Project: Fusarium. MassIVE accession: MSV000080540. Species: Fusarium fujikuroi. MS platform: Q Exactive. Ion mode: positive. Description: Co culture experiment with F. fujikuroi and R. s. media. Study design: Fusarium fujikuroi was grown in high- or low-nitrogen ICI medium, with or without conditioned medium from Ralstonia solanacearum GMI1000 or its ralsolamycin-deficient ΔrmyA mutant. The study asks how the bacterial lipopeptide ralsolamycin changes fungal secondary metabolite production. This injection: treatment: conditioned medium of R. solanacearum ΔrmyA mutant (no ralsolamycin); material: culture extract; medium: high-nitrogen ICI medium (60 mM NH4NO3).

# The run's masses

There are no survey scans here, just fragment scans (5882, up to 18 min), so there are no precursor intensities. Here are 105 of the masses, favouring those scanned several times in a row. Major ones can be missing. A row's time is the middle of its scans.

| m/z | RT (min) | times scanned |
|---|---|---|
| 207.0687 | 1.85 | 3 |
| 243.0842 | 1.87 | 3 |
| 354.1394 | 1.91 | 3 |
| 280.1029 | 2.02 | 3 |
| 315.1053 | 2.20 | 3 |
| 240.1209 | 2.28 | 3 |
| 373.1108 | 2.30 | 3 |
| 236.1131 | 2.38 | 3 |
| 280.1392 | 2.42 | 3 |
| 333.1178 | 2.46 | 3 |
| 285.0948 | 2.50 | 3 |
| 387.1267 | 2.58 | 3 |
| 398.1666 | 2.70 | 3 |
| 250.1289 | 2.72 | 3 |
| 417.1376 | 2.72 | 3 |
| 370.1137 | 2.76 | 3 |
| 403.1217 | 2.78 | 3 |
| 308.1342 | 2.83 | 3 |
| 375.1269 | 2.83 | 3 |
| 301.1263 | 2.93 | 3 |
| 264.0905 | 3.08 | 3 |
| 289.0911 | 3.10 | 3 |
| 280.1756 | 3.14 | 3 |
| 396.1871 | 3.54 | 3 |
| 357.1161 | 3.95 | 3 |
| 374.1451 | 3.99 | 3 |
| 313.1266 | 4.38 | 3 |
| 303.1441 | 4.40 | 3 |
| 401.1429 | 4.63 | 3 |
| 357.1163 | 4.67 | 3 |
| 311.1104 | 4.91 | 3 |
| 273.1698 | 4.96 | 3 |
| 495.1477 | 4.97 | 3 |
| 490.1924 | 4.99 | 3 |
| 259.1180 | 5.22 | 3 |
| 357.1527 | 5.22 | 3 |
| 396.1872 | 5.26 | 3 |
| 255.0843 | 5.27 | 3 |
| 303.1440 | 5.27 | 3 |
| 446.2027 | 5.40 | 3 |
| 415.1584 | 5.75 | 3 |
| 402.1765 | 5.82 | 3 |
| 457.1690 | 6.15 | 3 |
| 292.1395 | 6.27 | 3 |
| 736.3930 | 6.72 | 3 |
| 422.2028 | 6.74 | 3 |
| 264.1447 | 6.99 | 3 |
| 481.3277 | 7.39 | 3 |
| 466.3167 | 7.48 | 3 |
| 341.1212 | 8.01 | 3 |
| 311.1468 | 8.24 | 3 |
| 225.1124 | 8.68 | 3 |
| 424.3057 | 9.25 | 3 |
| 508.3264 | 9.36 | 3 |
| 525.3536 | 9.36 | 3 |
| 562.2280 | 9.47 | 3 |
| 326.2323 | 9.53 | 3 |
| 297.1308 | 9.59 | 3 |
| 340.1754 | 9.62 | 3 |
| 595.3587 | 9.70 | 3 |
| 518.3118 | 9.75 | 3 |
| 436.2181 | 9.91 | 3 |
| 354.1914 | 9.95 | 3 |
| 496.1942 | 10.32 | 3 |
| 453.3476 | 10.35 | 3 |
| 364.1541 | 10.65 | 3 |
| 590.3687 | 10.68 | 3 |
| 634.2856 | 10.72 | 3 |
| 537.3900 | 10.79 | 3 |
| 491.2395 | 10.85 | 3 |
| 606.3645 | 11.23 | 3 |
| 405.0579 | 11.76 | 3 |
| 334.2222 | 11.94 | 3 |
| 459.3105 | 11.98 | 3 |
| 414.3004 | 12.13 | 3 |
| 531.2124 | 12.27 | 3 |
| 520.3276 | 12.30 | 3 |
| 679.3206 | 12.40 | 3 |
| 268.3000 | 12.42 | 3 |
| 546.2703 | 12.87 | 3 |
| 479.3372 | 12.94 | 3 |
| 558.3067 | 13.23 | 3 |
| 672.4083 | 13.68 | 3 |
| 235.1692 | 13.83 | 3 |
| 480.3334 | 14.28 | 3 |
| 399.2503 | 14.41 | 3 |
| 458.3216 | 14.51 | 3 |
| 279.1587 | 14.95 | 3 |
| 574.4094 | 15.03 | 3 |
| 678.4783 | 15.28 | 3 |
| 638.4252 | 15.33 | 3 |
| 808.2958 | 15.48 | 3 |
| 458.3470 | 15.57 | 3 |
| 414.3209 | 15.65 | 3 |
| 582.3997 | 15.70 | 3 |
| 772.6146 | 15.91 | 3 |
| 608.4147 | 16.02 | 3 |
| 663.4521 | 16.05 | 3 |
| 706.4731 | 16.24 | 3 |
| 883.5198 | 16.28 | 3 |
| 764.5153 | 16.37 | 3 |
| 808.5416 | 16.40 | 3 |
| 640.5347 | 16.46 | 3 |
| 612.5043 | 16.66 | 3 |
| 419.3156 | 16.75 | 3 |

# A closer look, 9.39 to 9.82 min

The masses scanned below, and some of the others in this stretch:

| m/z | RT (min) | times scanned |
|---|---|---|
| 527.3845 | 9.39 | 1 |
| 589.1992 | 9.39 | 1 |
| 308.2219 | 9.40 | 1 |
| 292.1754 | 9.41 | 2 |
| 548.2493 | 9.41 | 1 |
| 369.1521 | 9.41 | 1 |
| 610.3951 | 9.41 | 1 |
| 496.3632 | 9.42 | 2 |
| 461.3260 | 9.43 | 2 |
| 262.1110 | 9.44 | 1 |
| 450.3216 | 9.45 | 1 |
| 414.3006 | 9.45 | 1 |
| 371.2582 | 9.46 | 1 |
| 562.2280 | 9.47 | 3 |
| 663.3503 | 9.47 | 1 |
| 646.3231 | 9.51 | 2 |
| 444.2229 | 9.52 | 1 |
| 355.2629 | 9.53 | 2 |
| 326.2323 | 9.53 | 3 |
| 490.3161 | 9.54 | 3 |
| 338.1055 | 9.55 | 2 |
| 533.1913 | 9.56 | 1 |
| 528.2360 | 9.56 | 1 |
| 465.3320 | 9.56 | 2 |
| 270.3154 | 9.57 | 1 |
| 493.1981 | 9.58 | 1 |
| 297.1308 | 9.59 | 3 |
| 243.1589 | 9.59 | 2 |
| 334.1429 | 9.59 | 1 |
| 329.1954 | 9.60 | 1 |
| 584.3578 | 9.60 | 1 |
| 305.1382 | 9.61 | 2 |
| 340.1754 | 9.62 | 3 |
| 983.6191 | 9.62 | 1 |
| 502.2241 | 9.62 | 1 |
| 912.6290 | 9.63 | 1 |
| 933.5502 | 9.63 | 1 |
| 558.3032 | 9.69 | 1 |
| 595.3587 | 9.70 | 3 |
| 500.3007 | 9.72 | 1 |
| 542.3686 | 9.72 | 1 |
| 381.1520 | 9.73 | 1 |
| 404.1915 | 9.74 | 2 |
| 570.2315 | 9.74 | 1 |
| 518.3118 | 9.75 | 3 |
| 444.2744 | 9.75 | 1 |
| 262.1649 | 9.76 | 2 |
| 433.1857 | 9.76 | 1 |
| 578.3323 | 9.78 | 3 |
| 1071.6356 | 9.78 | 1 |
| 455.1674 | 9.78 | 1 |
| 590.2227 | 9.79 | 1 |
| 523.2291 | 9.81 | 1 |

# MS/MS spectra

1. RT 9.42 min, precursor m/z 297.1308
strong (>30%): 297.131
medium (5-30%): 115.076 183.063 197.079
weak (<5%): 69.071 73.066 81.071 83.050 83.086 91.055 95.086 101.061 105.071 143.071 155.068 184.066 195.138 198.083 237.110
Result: C13H22NaO6+; most likely C13H22O6 as [M+Na]+. No structure assigned.
Annotated peaks: 73.066 = C4H9O+; 101.061 = C5H9O2+; 105.071 = C8H9+; 115.076 = C6H11O2+; 155.068 = C6H12NaO3+; 183.063 = C7H12NaO4+; 195.138 = C12H19O2+; 197.079 = C8H14NaO4+; 297.131 = C13H22NaO6+ (precursor)

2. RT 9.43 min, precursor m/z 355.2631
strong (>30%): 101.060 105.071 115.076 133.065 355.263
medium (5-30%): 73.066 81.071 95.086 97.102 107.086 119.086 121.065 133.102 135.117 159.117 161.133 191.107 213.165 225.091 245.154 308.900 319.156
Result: Composition C24H35O2+; not identified further.
Annotated peaks: 73.066 = C4H9O+; 81.071 = C6H9+; 95.086 = C7H11+; 97.102 = C7H13+; 101.060 = C5H9O2+; 105.071 = C8H9+; 107.086 = C8H11+; 115.076 = C6H11O2+; 119.086 = C9H11+; 121.065 = C8H9O+; 133.065 = C9H9O+; 133.102 = C10H13+; 135.117 = C10H15+; 159.117 = C12H15+; 161.133 = C12H17+; 191.107 = C12H15O2+; 213.165 = C16H21+; 245.154 = C16H21O2+; 355.263 = C24H35O2+ (precursor)

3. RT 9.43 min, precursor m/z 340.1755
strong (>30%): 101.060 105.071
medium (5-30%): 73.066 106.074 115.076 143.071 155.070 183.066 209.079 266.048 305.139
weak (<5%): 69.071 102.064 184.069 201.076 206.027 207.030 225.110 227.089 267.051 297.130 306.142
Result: C17H26NO6+; most likely C17H22O6 as [M+NH4]+. No structure assigned.
Annotated peaks: 73.066 = C4H9O+; 101.060 = C5H9O2+; 105.071 = C8H9+; 115.076 = C6H11O2+; 155.070 = C8H11O3+; 183.066 = C9H11O4+; 305.139 = C17H21O5+ (H2O + NH3 lost)

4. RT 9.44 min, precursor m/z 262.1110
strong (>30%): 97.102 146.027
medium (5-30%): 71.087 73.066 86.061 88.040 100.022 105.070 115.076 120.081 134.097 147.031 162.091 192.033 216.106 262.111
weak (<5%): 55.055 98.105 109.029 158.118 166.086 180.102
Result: C11H20NO4S+; most likely C11H19NO4S as [M+H]+. No structure assigned.
Annotated peaks: 55.055 = C4H7+; 71.087 = C5H11+; 73.066 = C4H9O+; 86.061 = C4H8NO+; 88.040 = C3H6NO2+; 97.102 = C7H13+; 100.022 = C4H6NS+; 105.070 = C8H9+; 109.029 = C6H5O2+; 115.076 = C6H11O2+; 120.081 = C8H10N+; 134.097 = C9H12N+; 146.027 = C5H8NO2S+; 162.091 = C10H12NO+; 192.033 = C6H10NO4S+ (C5H10 lost); 216.106 = C10H18NO2S+ (CH2O2 lost); 262.111 = C11H20NO4S+ (precursor)

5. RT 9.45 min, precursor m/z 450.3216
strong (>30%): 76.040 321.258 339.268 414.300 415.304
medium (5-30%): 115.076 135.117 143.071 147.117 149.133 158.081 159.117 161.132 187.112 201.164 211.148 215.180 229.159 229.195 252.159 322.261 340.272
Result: [M+H]+ of C26H43NO5: Glycoursodeoxycholic acid, CC(CCC(=O)NCC(=O)O)C1CCC2C3C(O)CC4CC(O)CCC4(C)C3CCC12C, or an isomer much like it.
Annotated peaks: 76.040 = C2H6NO2+; 115.076 = C6H11O2+; 135.117 = C10H15+; 147.117 = C11H15+; 149.133 = C11H17+; 158.081 = C7H12NO3+; 159.117 = C12H15+; 161.132 = C12H17+; 187.112 = C13H15O+; 201.164 = C15H21+; 211.148 = C16H19+; 215.180 = C16H23+; 229.159 = C16H21O+; 229.195 = C17H25+; 252.159 = C14H22NO3+; 321.258 = C24H33+; 339.268 = C24H35O+; 414.300 = C26H40NO3+ (2 H2O lost)
Possible structures for C26H43NO5 [M+H]+ (probability): Glycoursodeoxycholic acid, CC(CCC(=O)NCC(=O)O)C1CCC2C3C(O)CC4CC(O)CCC4(C)C3CCC12C 0.35; glycodeoxycholic acid, CC(CCC(=O)NCC(=O)O)C1CCC2C3CCC4CC(O)CCC4(C)C3CC(O)C12C 0.10; Glycohyodeoxycholic acid, CC(CCC(=O)NCC(=O)O)C1CCC2C3CC(O)C4CC(O)CCC4(C)C3CCC12C 0.05; not listed 0.50

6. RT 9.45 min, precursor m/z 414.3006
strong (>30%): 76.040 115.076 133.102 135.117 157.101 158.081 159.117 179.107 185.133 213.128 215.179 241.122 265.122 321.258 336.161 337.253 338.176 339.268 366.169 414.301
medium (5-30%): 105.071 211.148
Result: Appears at about the same time as scan 5, and the two masses fit one molecule, C26H43NO5, as [M+H]+ there and [M+H-2H2O]+ here. That would make the ion C26H40NO3+.
Annotated peaks: 76.040 = C2H6NO2+; 105.071 = C8H9+; 115.076 = C6H11O2+; 133.102 = C10H13+; 135.117 = C10H15+; 157.101 = C12H13+; 158.081 = C7H12NO3+; 159.117 = C12H15+; 179.107 = C11H15O2+; 185.133 = C14H17+; 211.148 = C16H19+; 213.128 = C15H17O+; 215.179 = C16H23+; 241.122 = C16H17O2+; 321.258 = C24H33+ (C2H7NO3 lost); 337.253 = C24H33O+ (C2H7NO2 lost); 339.268 = C24H35O+ (C2H5NO2 lost); 414.301 = C26H40NO3+ (precursor)

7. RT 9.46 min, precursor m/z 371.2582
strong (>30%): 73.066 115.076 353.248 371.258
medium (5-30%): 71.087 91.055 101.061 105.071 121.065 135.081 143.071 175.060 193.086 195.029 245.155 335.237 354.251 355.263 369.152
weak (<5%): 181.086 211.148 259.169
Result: Composition C24H35O3+; not identified further. Possibly formed in the source.
Annotated peaks: 71.087 = C5H11+; 73.066 = C4H9O+; 91.055 = C7H7+; 101.061 = C5H9O2+; 105.071 = C8H9+; 115.076 = C6H11O2+; 121.065 = C8H9O+; 135.081 = C9H11O+; 181.086 = C10H13O3+; 193.086 = C11H13O3+; 211.148 = C16H19+; 245.155 = C16H21O2+; 259.169 = C17H23O2+; 335.237 = C24H31O+ (2 H2O lost); 353.248 = C24H33O2+ (H2O lost); 371.258 = C24H35O3+ (precursor)

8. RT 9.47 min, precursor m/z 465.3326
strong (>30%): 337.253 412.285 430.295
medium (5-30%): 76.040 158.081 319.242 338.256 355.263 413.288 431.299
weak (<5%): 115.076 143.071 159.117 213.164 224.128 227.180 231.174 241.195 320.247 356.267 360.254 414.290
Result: C26H45N2O5+; most likely C26H41NO5 as [M+NH4]+. No structure assigned. Class: Steroids and steroid derivatives.
Annotated peaks: 76.040 = C2H6NO2+; 158.081 = C7H12NO3+; 241.195 = C18H25+; 319.242 = C24H31+; 337.253 = C24H33O+; 355.263 = C24H35O2+; 360.254 = C22H34NO3+; 412.285 = C26H38NO3+ (2 H2O + NH3 lost); 430.295 = C26H40NO4+ (H2O + NH3 lost)
Possible structures for C26H41NO5 [M+NH4]+ (probability): CC(CCC(=O)NCC(=O)O)C1CCC2C3CCC4CC(=O)CCC4(C)C3CC(O)C12C (in silico) 0.12; not listed 0.88

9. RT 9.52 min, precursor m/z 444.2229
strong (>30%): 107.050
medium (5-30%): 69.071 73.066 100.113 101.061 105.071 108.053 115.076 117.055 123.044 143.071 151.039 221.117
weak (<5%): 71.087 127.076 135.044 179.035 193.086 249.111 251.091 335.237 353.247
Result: Tentative composition C21H34NO9+.
Annotated peaks: 69.071 = C5H9+; 71.087 = C5H11+; 73.066 = C4H9O+; 101.061 = C5H9O2+; 105.071 = C8H9+; 107.050 = C7H7O+; 115.076 = C6H11O2+; 117.055 = C5H9O3+; 123.044 = C7H7O2+; 151.039 = C8H7O3+; 221.117 = C13H17O3+; 251.091 = C13H15O5+

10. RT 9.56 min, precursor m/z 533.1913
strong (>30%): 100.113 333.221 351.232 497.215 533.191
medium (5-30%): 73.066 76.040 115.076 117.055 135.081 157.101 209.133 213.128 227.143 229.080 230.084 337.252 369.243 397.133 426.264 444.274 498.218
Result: C26H35ClNaO8+; most likely C26H35ClO8 as [M+Na]+. No structure assigned. Class: Benzene and substituted derivatives. This ion alone may not settle the call.
Annotated peaks: 73.066 = C4H9O+; 115.076 = C6H11O2+; 117.055 = C5H9O3+; 135.081 = C9H11O+; 157.101 = C12H13+; 209.133 = C16H17+; 213.128 = C15H17O+; 497.215 = C26H34NaO8+ (HCl lost); 533.191 = C26H35ClNaO8+ (precursor)

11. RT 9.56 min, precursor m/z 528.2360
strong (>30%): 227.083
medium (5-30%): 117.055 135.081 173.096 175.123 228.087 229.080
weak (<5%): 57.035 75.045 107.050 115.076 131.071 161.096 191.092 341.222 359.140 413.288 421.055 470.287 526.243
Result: Appears at about the same time as scan 10, and the two masses fit one molecule, C26H35ClO8, as [M+Na]+ there and [M+NH4]+ here. That would make the ion C26H39ClNO8+.
Annotated peaks: 117.055 = C5H9O3+; 135.081 = C9H11O+; 173.096 = C12H13O+; 191.092 = C8H15O5+; 227.083 = C12H16ClO2+

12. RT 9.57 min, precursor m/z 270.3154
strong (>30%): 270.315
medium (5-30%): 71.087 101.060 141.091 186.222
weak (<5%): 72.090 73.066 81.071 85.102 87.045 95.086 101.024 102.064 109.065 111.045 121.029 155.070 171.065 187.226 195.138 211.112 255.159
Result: Composition C18H40N+; not identified further.

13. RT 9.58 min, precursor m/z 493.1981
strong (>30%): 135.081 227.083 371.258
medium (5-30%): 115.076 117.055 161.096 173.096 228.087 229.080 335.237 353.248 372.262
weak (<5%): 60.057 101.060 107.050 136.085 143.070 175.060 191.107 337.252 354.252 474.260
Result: C26H34ClO7+; most likely C26H33ClO7 as [M+H]+. No structure assigned. Class: Benzene and substituted derivatives.
Annotated peaks: 107.050 = C7H7O+; 115.076 = C6H11O2+; 117.055 = C5H9O3+; 135.081 = C9H11O+; 161.096 = C11H13O+; 173.096 = C12H13O+; 227.083 = C12H16ClO2+; 335.237 = C24H31O+; 353.248 = C24H33O2+
Possible structures for C26H33ClO7 [M+H]+ (probability): CC(C)(c1ccc(OCC(O)CCl)cc1)c1ccc(OCC(COC2CO2)OCC2CO2)cc1 (in silico) 0.12; not listed 0.88

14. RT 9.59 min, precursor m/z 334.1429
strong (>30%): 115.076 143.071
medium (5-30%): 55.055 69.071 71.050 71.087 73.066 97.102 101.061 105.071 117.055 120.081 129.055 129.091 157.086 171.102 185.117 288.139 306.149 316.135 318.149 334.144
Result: Tentative composition C21H20NO3+. This scan alone may not settle the call.
Annotated peaks: 55.055 = C4H7+; 69.071 = C5H9+; 71.050 = C4H7O+; 71.087 = C5H11+; 73.066 = C4H9O+; 97.102 = C7H13+; 101.061 = C5H9O2+; 105.071 = C8H9+; 115.076 = C6H11O2+; 117.055 = C5H9O3+; 120.081 = C8H10N+; 129.055 = C6H9O3+; 129.091 = C7H13O2+; 157.086 = C8H13O3+; 288.139 = C20H18NO+ (CH2O2 lost); 306.149 = C20H20NO2+ (CO lost); 316.135 = C21H18NO2+ (H2O lost); 334.144 = C21H20NO3+ (precursor)

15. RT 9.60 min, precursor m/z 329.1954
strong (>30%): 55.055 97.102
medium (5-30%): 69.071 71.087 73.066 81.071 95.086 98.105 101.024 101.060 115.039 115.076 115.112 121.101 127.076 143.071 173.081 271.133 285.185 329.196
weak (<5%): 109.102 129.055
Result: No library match. Candidate ion formulas, none certain: C17H29O6+, score 0.68. If C17H29O6+: fragment formulas: 173.081 C8H13O4+, 129.055 C6H9O3+, 127.076 C7H11O2+, 121.101 C9H13+, 115.112 C7H15O+, 115.076 C6H11O2+, 115.039 C5H7O3+, 109.102 C8H13+, 101.060 C5H9O2+, 101.024 C4H5O3+, 97.102 C7H13+, 95.086 C7H11+, 81.071 C6H9+, 73.066 C4H9O+, 71.087 C5H11+, 69.071 C5H9+, 55.055 C4H7+.

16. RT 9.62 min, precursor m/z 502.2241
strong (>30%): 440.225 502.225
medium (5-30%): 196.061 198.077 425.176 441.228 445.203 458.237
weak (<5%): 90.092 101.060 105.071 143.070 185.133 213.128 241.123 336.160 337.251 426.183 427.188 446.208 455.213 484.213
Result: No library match. No confident formula. Losses from the precursor: CO2 to 458.237. Fragments with one fitting formula: 105.071 C8H9+, 90.092 C4H12NO+.

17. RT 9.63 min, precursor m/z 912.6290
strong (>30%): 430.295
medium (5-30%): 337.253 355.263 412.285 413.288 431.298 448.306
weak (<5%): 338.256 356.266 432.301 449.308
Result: Appears at about the same time as scan 8, and together they fit one molecule, C26H41NO5, as [M+NH4]+ there and [2M+NH4]+ here. The ion is then C52H86N3O10+.
Annotated peaks: 337.253 = C24H33O+

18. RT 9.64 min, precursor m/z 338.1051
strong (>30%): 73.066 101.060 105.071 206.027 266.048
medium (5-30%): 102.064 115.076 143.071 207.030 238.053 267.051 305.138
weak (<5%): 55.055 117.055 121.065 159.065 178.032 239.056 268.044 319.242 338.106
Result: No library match. Candidate ion formulas, none certain: C16H20NO5S+, score 0.61. If right, neutral C16H19NO5S, [M+H]+. If C16H20NO5S+: fragments: 266.048 C12H12NO4S+, 238.053 C11H12NO3S+, 206.027 C10H8NO2S+, 121.065 C8H9O+, 115.076 C6H11O2+, 105.071 C8H9+, 101.060 C5H9O2+, 73.066 C4H9O+, 55.055 C4H7+.

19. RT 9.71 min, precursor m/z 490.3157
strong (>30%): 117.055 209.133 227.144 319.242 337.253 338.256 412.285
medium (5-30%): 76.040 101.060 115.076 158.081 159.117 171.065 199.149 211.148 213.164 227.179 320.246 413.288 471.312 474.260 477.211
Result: Composition C28H44NO6+; not identified further.
Annotated peaks: 76.040 = C2H6NO2+; 101.060 = C5H9O2+; 115.076 = C6H11O2+; 117.055 = C5H9O3+; 158.081 = C7H12NO3+; 159.117 = C12H15+; 171.065 = C8H11O4+; 199.149 = C15H19+; 209.133 = C16H17+; 211.148 = C16H19+; 213.164 = C16H21+; 227.144 = C16H19O+; 227.179 = C17H23+; 337.253 = C24H33O+; 412.285 = C26H38NO3+ (C2H6O3 lost)

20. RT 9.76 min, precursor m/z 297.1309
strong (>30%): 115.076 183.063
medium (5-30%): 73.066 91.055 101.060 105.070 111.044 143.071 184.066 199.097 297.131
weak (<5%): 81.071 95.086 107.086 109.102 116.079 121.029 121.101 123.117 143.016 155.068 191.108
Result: C13H22NaO6+; most likely C13H22O6 as [M+Na]+. No structure assigned.
Annotated peaks: 73.066 = C4H9O+; 91.055 = C7H7+; 101.060 = C5H9O2+; 105.070 = C8H9+; 111.044 = C6H7O2+; 115.076 = C6H11O2+; 121.101 = C9H13+; 155.068 = C6H12NaO3+; 183.063 = C7H12NaO4+; 191.108 = C12H15O2+; 199.097 = C10H15O4+ (C3H7NaO2 lost); 297.131 = C13H22NaO6+ (precursor)

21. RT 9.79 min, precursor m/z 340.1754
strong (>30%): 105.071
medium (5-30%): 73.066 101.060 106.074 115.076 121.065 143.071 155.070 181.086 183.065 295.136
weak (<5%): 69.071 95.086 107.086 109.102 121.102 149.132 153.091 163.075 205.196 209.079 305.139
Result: C17H26NO6+; most likely C17H22O6 as [M+NH4]+. No structure assigned.
Annotated peaks: 73.066 = C4H9O+; 95.086 = C7H11+; 101.060 = C5H9O2+; 105.071 = C8H9+; 115.076 = C6H11O2+; 121.065 = C8H9O+; 155.070 = C8H11O3+; 163.075 = C10H11O2+; 181.086 = C10H13O3+; 183.065 = C9H11O4+; 305.139 = C17H21O5+ (H2O + NH3 lost)

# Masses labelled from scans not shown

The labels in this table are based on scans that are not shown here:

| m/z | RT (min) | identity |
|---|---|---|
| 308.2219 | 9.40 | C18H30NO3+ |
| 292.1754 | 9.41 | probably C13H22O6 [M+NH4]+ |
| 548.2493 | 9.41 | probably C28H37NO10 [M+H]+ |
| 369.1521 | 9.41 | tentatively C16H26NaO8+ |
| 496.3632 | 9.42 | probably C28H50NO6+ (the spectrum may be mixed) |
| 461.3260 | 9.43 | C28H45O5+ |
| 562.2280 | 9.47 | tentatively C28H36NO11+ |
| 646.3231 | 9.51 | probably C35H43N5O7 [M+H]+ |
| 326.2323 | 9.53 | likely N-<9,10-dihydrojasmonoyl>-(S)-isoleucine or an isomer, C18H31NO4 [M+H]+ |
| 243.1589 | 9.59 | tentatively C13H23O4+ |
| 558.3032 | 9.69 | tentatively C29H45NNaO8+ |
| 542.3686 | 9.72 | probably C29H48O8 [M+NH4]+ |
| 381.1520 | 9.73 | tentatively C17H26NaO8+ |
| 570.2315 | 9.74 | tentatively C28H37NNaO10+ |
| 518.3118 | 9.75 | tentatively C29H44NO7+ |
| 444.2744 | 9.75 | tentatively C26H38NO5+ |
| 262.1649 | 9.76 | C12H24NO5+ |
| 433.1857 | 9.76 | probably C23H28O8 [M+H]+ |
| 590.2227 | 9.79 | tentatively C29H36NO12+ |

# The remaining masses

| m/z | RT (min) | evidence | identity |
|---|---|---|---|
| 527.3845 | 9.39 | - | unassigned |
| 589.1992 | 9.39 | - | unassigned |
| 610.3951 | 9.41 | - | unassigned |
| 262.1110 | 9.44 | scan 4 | probably C11H19NO4S [M+H]+ |
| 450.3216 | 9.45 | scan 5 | Glycoursodeoxycholic acid or an isomer, C26H43NO5 [M+H]+ |
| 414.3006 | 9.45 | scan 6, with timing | probably [M+H-2H2O]+ of the molecule that gives 450.3216 (Glycoursodeoxycholic acid or an isomer) |
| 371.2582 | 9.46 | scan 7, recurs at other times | C24H35O3+ (perhaps background, or a peak's tail) |
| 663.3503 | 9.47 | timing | probably [M+NH4]+ of the molecule that gives 646.3231 (C35H43N5O7) |
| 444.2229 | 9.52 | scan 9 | tentatively C21H34NO9+ |
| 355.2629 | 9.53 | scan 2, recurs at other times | C24H35O2+ (perhaps background, or a peak's tail) |
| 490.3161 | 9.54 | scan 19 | C28H44NO6+ |
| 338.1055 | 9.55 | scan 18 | unassigned |
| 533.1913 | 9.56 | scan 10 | probably C26H35ClO8 [M+Na]+ |
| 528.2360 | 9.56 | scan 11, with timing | probably [M+NH4]+ of the molecule that gives 533.1913 (C26H35ClO8) |
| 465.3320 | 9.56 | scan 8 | probably C26H41NO5 [M+NH4]+ |
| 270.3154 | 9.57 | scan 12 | probably C18H40N+ |
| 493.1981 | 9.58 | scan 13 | probably C26H33ClO7 [M+H]+ |
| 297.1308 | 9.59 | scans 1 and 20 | probably C13H22O6 [M+Na]+ |
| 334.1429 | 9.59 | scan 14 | tentatively C21H20NO3+ |
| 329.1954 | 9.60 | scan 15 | unassigned |
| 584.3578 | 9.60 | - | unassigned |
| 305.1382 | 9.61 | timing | probably [M+H-H2O]+ of the molecule that gives 340.1754 (C17H22O6) |
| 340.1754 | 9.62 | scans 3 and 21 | probably C17H22O6 [M+NH4]+ |
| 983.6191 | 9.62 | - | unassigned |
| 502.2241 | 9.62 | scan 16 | unassigned |
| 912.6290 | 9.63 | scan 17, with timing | probably [2M+NH4]+ of the molecule that gives 465.3320 (C26H41NO5) |
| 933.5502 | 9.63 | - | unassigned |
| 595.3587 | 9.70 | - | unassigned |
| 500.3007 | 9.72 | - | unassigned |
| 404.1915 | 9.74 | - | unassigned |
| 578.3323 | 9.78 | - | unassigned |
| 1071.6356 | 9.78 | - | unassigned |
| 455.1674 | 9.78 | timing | probably [M+Na]+ of the molecule that gives 433.1857 (C23H28O8) |
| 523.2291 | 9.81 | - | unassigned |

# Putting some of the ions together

- At 9.45 min, 2 masses probably come from one molecule, Glycoursodeoxycholic acid or an isomer (C26H43NO5): 450.3216 [M+H]+ and 414.3006 [M+H-2H2O]+.
- At 9.51 min, 2 masses probably come from one molecule, C35H43N5O7: 646.3231 [M+H]+ and 663.3503 [M+NH4]+.
- At 9.56 min, 2 masses probably come from one molecule, C26H35ClO8: 533.1913 [M+Na]+ and 528.2360 [M+NH4]+.
- At 9.56 min, 2 masses probably come from one molecule, C26H41NO5: 465.3320 [M+NH4]+ and 912.6290 [2M+NH4]+.
- At 9.62 min, 2 masses probably come from one molecule, C17H22O6: 340.1754 [M+NH4]+ and 305.1382 [M+H-H2O]+.
- At 9.76 min, 2 masses probably come from one molecule, C23H28O8: 433.1857 [M+H]+ and 455.1674 [M+Na]+.